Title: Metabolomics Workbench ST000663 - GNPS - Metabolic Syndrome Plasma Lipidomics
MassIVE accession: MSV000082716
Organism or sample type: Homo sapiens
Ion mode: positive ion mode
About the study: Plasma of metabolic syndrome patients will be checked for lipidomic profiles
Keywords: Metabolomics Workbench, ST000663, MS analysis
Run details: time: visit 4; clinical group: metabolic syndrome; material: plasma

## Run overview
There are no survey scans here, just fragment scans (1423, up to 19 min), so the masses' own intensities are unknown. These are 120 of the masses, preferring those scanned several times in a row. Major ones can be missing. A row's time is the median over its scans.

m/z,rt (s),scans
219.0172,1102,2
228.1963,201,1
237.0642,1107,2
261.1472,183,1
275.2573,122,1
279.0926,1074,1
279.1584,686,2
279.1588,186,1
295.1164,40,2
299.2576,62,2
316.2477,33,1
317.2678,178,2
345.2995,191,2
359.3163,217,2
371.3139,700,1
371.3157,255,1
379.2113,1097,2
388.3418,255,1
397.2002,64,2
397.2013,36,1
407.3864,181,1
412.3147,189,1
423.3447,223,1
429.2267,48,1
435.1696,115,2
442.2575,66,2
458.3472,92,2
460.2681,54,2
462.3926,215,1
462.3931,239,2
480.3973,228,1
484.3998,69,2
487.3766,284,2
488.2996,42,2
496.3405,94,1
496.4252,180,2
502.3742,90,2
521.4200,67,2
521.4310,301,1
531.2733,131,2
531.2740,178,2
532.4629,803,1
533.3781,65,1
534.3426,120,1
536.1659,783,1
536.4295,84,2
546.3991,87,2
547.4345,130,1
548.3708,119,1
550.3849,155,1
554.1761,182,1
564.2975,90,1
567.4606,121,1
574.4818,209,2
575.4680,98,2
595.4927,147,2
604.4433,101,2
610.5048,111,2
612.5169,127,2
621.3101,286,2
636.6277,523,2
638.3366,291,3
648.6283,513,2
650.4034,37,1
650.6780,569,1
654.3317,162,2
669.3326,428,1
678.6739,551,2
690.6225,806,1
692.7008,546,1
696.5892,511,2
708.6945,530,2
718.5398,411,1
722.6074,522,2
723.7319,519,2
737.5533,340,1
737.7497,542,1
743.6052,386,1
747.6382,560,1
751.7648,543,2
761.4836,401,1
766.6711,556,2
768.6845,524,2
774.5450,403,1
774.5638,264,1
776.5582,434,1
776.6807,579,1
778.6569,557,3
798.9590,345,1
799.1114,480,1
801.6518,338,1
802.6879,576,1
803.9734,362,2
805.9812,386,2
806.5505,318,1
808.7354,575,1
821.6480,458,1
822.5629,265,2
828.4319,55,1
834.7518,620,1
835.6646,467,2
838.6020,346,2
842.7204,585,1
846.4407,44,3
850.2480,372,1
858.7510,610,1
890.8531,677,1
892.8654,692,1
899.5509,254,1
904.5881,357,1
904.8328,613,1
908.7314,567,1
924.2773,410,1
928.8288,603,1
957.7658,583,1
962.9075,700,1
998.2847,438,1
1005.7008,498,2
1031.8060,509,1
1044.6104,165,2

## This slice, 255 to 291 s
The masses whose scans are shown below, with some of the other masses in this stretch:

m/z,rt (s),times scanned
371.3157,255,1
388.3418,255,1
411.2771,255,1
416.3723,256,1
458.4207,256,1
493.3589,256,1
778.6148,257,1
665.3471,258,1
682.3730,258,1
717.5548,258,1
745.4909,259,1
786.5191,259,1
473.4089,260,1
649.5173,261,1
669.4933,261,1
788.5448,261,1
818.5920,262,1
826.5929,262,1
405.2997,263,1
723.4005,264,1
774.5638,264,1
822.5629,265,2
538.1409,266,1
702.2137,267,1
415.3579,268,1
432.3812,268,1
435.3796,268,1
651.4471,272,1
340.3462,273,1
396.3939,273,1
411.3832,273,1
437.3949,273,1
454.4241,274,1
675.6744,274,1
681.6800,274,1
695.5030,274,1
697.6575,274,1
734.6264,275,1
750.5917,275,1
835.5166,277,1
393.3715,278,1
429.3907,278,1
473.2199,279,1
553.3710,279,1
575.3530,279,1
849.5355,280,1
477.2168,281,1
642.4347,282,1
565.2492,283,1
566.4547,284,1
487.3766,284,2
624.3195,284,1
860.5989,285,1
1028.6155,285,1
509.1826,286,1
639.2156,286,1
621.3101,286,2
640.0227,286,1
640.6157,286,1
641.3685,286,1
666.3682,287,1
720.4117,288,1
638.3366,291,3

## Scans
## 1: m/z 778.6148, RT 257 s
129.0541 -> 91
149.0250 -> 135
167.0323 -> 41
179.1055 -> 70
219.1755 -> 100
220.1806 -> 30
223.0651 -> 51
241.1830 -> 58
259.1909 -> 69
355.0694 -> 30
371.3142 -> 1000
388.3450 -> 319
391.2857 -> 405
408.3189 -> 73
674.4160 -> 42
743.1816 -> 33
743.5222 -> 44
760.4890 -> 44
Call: Best ion formula, uncertain: C46H84NO8+. Another ion of the same compound would help confirm this. Confidence 0.73.
Fragment ions:
- m/z 129.0541 C6H9O3+
- m/z 219.1755 C15H23O+
- m/z 259.1909 C14H27O4+
- m/z 371.3142 C22H43O4+
- m/z 388.3450 C22H46NO4+
- m/z 391.2857 C24H39O4+

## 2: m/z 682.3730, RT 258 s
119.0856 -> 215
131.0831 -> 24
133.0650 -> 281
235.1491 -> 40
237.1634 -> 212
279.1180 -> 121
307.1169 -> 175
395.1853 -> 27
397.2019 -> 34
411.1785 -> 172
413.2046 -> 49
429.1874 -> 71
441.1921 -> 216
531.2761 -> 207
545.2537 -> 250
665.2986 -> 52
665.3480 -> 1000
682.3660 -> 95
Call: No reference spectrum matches. Formula candidates: C37H57NNaO7S+ 0.09. Neutral losses: NH3 to 665.3480. Small ions: 119.0856 C9H11+.

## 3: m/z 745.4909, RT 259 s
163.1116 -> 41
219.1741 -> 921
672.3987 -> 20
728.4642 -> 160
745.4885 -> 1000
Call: Tentatively CC(C)(C)c1cc(Cn2c(=O)n(Cc3cc(C(C)(C)C)c(O)c(C(C)(C)C)c3)c(=O)n(Cc3cc(C(C)(C)C)c(O)c(C(C)(C)C)c3)c2=O)ccc1O (C44H61N3O6, [M+NH4]+). Confidence 0.67. Class: Benzene and substituted derivatives.
Chance of each structure for C44H61N3O6 [M+NH4]+:
- CC(C)(C)c1cc(Cn2c(=O)n(Cc3cc(C(C)(C)C)c(O)c(C(C)(C)C)c3)c(=O)n(Cc3cc(C(C)(C)C)c(O)c(C(C)(C)C)c3)c2=O)ccc1O, p=67%
- not listed, p=33%
Fragment ions:
- m/z 163.1116 C11H15O+
- m/z 219.1741 C15H23O+
- m/z 728.4642 C44H62N3O6+ loss of NH3
- m/z 745.4885 C44H65N4O6+ (precursor)

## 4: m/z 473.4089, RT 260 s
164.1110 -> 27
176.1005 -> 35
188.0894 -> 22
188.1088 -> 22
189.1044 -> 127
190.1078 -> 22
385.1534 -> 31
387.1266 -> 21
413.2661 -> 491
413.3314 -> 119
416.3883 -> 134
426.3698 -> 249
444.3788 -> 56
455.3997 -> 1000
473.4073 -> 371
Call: The ion is C30H53N2O2+. A better scan would help confirm this. Confidence 0.96.
Fragment ions:
- m/z 413.3314 C27H43NO2+•
- m/z 416.3883 C28H50NO+ loss of C2H3NO
- m/z 455.3997 C30H51N2O+ loss of H2O
- m/z 473.4073 C30H53N2O2+ (precursor)

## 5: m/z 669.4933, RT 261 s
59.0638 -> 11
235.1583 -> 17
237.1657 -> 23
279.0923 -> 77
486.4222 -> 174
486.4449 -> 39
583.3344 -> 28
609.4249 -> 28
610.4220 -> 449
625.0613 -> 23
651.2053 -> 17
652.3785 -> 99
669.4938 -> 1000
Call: C35H71N2NaO6P+; most likely C35H71N2O6P as [M+Na]+. No structure assigned. A better scan would help confirm this. Confidence 0.76.
Fragment ions:
- m/z 609.4249 C33H63NaO6P+ loss of C2H8N2
- m/z 610.4220 C32H62NNaO6P+ loss of C3H9N
- m/z 669.4938 C35H71N2NaO6P+ (precursor)

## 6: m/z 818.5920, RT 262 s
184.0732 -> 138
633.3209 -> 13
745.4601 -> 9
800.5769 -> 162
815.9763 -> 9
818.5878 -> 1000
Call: C44H85NO10P+; most likely C44H84NO10P as [M+H]+. No structure assigned. A better scan would help confirm this. Confidence 0.71.
Fragment ions:
- m/z 184.0732 C5H15NO4P+
- m/z 800.5769 C44H83NO9P+ loss of H2O
- m/z 818.5878 C44H85NO10P+ (precursor)

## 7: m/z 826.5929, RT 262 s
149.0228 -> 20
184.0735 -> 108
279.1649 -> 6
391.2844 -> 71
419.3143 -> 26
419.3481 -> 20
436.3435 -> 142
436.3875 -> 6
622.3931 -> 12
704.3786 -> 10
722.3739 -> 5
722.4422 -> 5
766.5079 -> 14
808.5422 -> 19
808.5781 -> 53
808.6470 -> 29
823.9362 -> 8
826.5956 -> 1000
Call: A weak lead: PC 38:4;O, C46H84NO9P, [M+H]+. A better scan would help confirm this. Confidence 0.66.
Fragment ions:
- m/z 149.0228 C8H5O3+
- m/z 184.0735 C5H15NO4P+
- m/z 391.2844 C24H39O4+
- m/z 419.3143 C26H43O4+
- m/z 436.3435 C26H46NO4+
- m/z 826.5956 C46H85NO9P+ (precursor)

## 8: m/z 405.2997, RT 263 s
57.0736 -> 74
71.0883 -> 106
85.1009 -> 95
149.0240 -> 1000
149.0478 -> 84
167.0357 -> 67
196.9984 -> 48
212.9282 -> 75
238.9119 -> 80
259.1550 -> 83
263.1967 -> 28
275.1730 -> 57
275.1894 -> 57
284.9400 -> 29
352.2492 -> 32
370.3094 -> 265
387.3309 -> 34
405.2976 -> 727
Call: Best ion formula, uncertain: C25H41O4+. Confidence 0.89.
Chance of each structure for C25H40O4 [M+H]+:
- 2-(15-methylhexadecoxycarbonyl)benzoic acid, CC(C)CCCCCCCCCCCCCCOC(=O)c1ccccc1C(=O)O, p=9%
- 2-(14-methylhexadecoxycarbonyl)benzoic acid, CCC(C)CCCCCCCCCCCCCOC(=O)c1ccccc1C(=O)O, p=8%
- 2-(15-methylhexadecan-4-yloxycarbonyl)benzoic acid, CCCC(CCCCCCCCCCC(C)C)OC(=O)c1ccccc1C(=O)O, p=6%
- 2-(5-ethyl-13-methyltetradecan-6-yl)oxycarbonylbenzoic acid, CCCCC(CC)C(CCCCCCC(C)C)OC(=O)c1ccccc1C(=O)O, p=5%
- 2-(2,14-dimethylpentadecan-3-yloxycarbonyl)benzoic acid, CC(C)CCCCCCCCCCC(OC(=O)c1ccccc1C(=O)O)C(C)C, p=5%
- not listed, p=67%
Fragment ions:
- m/z 85.1009 C6H13+
- m/z 149.0240 C8H5O3+
- m/z 405.2976 C25H41O4+ (precursor)

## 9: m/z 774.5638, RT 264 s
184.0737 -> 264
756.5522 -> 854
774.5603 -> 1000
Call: Likely the lipid PC 34:2;O (C42H80NO9P, [M+H]+). Confidence 0.75.
Fragment ions:
- m/z 184.0737 C5H15NO4P+
- m/z 756.5522 C42H79NO8P+ loss of H2O
- m/z 774.5603 C42H81NO9P+ (precursor)

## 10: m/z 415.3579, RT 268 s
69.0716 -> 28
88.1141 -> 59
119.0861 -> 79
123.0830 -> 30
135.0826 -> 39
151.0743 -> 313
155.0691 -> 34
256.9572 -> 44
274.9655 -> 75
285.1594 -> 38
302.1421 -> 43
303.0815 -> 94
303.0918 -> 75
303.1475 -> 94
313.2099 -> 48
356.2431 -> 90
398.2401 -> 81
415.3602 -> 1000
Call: Best ion formula, uncertain: C28H47O2+. Another ion of the same compound would help confirm this.

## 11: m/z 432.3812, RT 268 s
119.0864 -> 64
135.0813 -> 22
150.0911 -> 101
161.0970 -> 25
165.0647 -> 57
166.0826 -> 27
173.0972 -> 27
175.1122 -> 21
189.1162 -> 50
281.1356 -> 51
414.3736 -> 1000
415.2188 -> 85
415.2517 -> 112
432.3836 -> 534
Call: The ion is C28H50NO2+. Confidence 1.00.
Fragment ions:
- m/z 119.0864 C9H11+
- m/z 150.0911 C9H12NO+
- m/z 414.3736 C28H48NO+ loss of H2O
- m/z 432.3836 C28H50NO2+ (precursor)

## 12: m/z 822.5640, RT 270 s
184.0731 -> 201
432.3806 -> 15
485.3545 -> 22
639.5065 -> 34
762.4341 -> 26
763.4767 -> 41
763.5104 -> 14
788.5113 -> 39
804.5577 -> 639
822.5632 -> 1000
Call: Likely the lipid PC 38:6;O (C46H80NO9P, [M+H]+). Confidence 0.80.
Fragment ions:
- m/z 184.0731 C5H15NO4P+
- m/z 804.5577 C46H79NO8P+ loss of H2O
- m/z 822.5632 C46H81NO9P+ (precursor)

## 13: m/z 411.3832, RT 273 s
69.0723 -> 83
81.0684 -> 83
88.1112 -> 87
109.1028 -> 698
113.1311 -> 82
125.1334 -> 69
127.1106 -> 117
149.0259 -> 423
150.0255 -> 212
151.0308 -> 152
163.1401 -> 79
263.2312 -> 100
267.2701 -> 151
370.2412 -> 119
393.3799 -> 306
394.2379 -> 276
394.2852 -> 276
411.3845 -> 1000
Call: Best ion formula, uncertain: C26H51O3+. A better scan would help confirm this. Some main peaks are unassigned, so the spectrum may be mixed.

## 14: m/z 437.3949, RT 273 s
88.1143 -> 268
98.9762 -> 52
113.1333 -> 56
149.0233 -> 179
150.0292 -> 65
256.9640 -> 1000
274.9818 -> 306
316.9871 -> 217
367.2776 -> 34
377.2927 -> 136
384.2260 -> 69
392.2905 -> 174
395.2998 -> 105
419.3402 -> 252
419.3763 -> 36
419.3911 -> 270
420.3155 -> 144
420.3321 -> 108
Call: Best ion formula, uncertain: C28H53O3+. Another ion of the same compound would help confirm this.

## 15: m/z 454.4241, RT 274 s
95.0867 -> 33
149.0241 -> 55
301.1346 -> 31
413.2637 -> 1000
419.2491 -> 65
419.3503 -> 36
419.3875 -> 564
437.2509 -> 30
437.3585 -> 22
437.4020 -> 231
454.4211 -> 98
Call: C28H56NO3+; most likely C28H52O3 as [M+NH4]+. No structure assigned. Some main peaks are unassigned, so the spectrum may be mixed.

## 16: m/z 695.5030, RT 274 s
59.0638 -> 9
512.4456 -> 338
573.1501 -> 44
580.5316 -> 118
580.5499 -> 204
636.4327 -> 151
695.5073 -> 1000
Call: [M+Na]+ of SM 32:2;O2, C37H73N2O6P. Confidence 0.92.
Fragment ions:
- m/z 636.4327 C34H64NNaO6P+ loss of C3H9N
- m/z 695.5073 C37H73N2NaO6P+ (precursor)

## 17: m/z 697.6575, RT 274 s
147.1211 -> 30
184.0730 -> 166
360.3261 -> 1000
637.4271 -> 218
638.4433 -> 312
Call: Best ion formula, uncertain: C44H86N2NaO2+. Another ion of the same compound would help confirm this. Confidence 0.85.

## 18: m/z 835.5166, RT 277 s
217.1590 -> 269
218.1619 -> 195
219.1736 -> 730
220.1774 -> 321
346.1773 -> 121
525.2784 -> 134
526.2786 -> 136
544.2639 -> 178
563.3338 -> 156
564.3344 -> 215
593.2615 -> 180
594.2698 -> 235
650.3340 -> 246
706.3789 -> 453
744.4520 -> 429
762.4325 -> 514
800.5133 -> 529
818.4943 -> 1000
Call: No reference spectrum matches. Formula: undetermined. Neutral losses: NH3 to 818.4943, C3H9NO2 to 744.4520.

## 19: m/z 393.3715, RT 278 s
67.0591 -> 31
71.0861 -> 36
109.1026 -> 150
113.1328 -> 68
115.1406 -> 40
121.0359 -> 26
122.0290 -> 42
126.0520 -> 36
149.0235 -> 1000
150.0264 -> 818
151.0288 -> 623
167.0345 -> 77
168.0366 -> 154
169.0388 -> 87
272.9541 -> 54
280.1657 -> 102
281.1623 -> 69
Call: Best ion formula, uncertain: C26H49O2+. Another ion of the same compound would help confirm this. Some main peaks are unassigned, so the spectrum may be mixed.

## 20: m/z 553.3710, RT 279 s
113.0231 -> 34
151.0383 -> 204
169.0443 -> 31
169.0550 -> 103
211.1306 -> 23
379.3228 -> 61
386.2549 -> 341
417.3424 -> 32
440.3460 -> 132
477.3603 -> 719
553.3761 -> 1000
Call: Best ion formula, uncertain: C31H53O8+. Another ion of the same compound would help confirm this. Confidence 0.69.
Fragment ions:
- m/z 113.0231 C5H5O3+
- m/z 151.0383 C8H7O3+
- m/z 379.3228 C24H43O3+
- m/z 477.3603 C29H49O5+ loss of C2H4O3
- m/z 553.3761 C31H53O8+ (precursor)

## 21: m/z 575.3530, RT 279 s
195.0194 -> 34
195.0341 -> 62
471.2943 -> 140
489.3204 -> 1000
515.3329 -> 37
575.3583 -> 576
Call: Best ion formula, uncertain: C31H52NaO8+. Confidence 0.70.

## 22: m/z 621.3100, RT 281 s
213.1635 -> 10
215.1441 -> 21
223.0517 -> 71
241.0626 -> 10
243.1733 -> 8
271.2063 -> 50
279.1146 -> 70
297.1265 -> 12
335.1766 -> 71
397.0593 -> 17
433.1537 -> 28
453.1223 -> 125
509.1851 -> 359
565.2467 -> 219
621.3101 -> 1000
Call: C33H51O7P2+; most likely C33H50O7P2 as [M+H]+. No structure assigned. Confidence 0.95.
Fragment ions:
- m/z 215.1441 C15H19O+
- m/z 223.0517 C11H12O3P+
- m/z 271.2063 C19H27O+
- m/z 279.1146 C15H20O3P+
- m/z 397.0593 C17H19O7P2+
- m/z 433.1537 C19H31O7P2+
- m/z 453.1223 C21H27O7P2+
- m/z 509.1851 C25H35O7P2+
- m/z 565.2467 C29H43O7P2+ loss of C4H8
- m/z 621.3101 C33H51O7P2+ (precursor)

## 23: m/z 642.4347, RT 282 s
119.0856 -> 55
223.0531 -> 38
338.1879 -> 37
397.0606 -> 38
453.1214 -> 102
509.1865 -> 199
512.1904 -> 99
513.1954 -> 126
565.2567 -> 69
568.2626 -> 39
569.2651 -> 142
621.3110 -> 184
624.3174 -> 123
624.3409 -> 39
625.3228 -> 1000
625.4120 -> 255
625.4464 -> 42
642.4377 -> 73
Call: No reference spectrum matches. Formula: undetermined. Neutral losses: NH3 to 625.4120. Small ions: 119.0856 C9H11+.

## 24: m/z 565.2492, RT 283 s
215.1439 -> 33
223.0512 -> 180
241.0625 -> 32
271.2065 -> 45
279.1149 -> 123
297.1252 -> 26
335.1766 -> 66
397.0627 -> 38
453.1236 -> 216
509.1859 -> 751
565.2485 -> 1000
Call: Best ion formula, uncertain: C29H43O7P2+. Confidence 0.58.
Fragment ions:
- m/z 215.1439 C15H19O+
- m/z 241.0625 C11H14O4P+
- m/z 271.2065 C19H27O+
- m/z 279.1149 C15H20O3P+
- m/z 397.0627 C17H19O7P2+
- m/z 453.1236 C21H27O7P2+
- m/z 509.1859 C25H35O7P2+ loss of C4H8
- m/z 565.2485 C29H43O7P2+ (precursor)

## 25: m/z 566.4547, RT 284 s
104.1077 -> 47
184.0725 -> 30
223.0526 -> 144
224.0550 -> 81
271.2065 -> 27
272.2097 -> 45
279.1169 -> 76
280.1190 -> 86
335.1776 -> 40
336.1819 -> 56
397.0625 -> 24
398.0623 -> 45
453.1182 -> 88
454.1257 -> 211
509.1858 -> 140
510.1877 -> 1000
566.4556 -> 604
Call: Best ion formula, uncertain: C30H65NO6P+.

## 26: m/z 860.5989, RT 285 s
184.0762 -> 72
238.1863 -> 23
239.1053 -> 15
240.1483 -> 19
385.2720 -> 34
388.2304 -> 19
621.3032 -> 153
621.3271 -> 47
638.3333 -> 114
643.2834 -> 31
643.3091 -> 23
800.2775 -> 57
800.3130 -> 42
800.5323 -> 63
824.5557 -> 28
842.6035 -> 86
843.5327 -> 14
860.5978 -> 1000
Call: Best ion formula, uncertain: C46H87NO11P+.

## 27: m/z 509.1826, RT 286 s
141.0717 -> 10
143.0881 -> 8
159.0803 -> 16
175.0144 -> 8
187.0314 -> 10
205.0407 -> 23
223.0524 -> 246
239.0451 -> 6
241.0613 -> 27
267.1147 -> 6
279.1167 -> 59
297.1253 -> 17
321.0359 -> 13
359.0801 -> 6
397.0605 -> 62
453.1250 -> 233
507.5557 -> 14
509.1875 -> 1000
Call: Likely metal adduct ion. Confidence 0.66.

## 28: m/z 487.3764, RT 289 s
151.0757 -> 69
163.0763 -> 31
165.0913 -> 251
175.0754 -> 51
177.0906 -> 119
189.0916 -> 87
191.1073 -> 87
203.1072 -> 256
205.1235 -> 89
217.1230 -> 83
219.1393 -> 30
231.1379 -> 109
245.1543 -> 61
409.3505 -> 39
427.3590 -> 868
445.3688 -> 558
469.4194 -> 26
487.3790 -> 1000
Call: The ion is C31H51O4+. Confidence 1.00.
Fragment ions:
- m/z 151.0757 C9H11O2+
- m/z 165.0913 C10H13O2+
- m/z 175.0754 C11H11O2+
- m/z 177.0906 C11H13O2+
- m/z 189.0916 C12H13O2+
- m/z 191.1073 C12H15O2+
- m/z 203.1072 C13H15O2+
- m/z 205.1235 C13H17O2+
- m/z 217.1230 C14H17O2+
- m/z 231.1379 C15H19O2+
- m/z 245.1543 C16H21O2+
- m/z 427.3590 C29H47O2+ loss of C2H4O2
- m/z 445.3688 C29H49O3+ loss of C2H2O
- m/z 487.3790 C31H51O4+ (precursor)

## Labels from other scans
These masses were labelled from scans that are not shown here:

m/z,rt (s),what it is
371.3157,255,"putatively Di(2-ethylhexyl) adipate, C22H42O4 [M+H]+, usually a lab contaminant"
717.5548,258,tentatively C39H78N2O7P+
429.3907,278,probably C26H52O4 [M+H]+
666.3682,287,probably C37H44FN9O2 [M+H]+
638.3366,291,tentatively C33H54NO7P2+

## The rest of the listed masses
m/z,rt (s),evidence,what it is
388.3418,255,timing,"probably [M+NH4]+ of the molecule that gives 371.3157 (putatively Di(2-ethylhexyl) adipate), usually a lab contaminant"
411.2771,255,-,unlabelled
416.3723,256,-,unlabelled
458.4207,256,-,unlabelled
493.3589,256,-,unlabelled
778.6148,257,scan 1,tentatively C46H84NO8+
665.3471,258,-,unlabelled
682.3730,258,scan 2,unlabelled
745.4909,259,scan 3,"tentatively CC(C)(C)c1cc(Cn2c(=O)n(Cc3cc(C(C)(C)C)c(O)c(C(C)(C)C)c3)c(=O)n(Cc3cc(C(C)(C)C)c(O)c(C(C)(C)C)c3)c2=O)ccc1O, C44H61N3O6 [M+NH4]+, usually a lab contaminant"
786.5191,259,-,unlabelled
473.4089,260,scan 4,probably C30H53N2O2+
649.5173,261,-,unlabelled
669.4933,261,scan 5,probably C35H71N2O6P [M+Na]+
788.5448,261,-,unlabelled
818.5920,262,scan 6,probably C44H84NO10P [M+H]+
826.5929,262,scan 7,"tentatively PC 38:4;O, C46H84NO9P [M+H]+"
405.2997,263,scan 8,tentatively C25H41O4+
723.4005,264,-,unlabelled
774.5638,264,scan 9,"likely PC 34:2;O, C42H80NO9P [M+H]+"
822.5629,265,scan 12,"likely PC 38:6;O, C46H80NO9P [M+H]+"
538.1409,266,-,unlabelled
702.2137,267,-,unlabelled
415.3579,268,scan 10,tentatively C28H47O2+
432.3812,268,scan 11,C28H50NO2+
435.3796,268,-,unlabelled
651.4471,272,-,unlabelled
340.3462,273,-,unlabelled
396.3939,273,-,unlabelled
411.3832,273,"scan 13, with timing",probably [M+H-H2O]+ of the molecule that gives 429.3907 (C26H52O4)
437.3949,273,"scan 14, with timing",probably [M+H]+ of the molecule that gives 454.4241 (C28H52O3)
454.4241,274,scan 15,probably C28H52O3 [M+NH4]+ (the spectrum may be mixed)
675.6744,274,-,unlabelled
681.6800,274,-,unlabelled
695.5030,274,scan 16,"SM 32:2;O2, C37H73N2O6P [M+Na]+"
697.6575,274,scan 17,tentatively C44H86N2NaO2+
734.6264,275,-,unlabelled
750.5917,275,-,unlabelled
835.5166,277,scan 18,unlabelled
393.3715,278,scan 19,tentatively C26H49O2+ (the spectrum may be mixed)
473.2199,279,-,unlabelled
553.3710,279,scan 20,tentatively C31H53O8+
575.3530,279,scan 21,tentatively C31H52NaO8+
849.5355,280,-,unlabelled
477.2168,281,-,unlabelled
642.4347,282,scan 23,unlabelled
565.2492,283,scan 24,tentatively C29H43O7P2+
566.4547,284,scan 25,tentatively C30H65NO6P+
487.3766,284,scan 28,C31H51O4+
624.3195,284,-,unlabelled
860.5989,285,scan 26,tentatively C46H87NO11P+
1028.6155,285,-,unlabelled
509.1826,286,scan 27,probably a metal adduct ion
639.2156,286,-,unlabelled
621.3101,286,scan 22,probably C33H50O7P2 [M+H]+
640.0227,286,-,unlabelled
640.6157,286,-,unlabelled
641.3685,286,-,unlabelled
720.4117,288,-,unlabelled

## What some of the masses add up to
- At 255 s, 2 masses probably come from one molecule, putatively Di(2-ethylhexyl) adipate (C22H42O4), usually a lab contaminant: 371.3157 [M+H]+ and 388.3418 [M+NH4]+.
- At 274 s, 2 masses probably come from one molecule, C28H52O3: 454.4241 [M+NH4]+ and 437.3949 [M+H]+.
- At 278 s, 2 masses probably come from one molecule, C26H52O4: 429.3907 [M+H]+ and 411.3832 [M+H-H2O]+.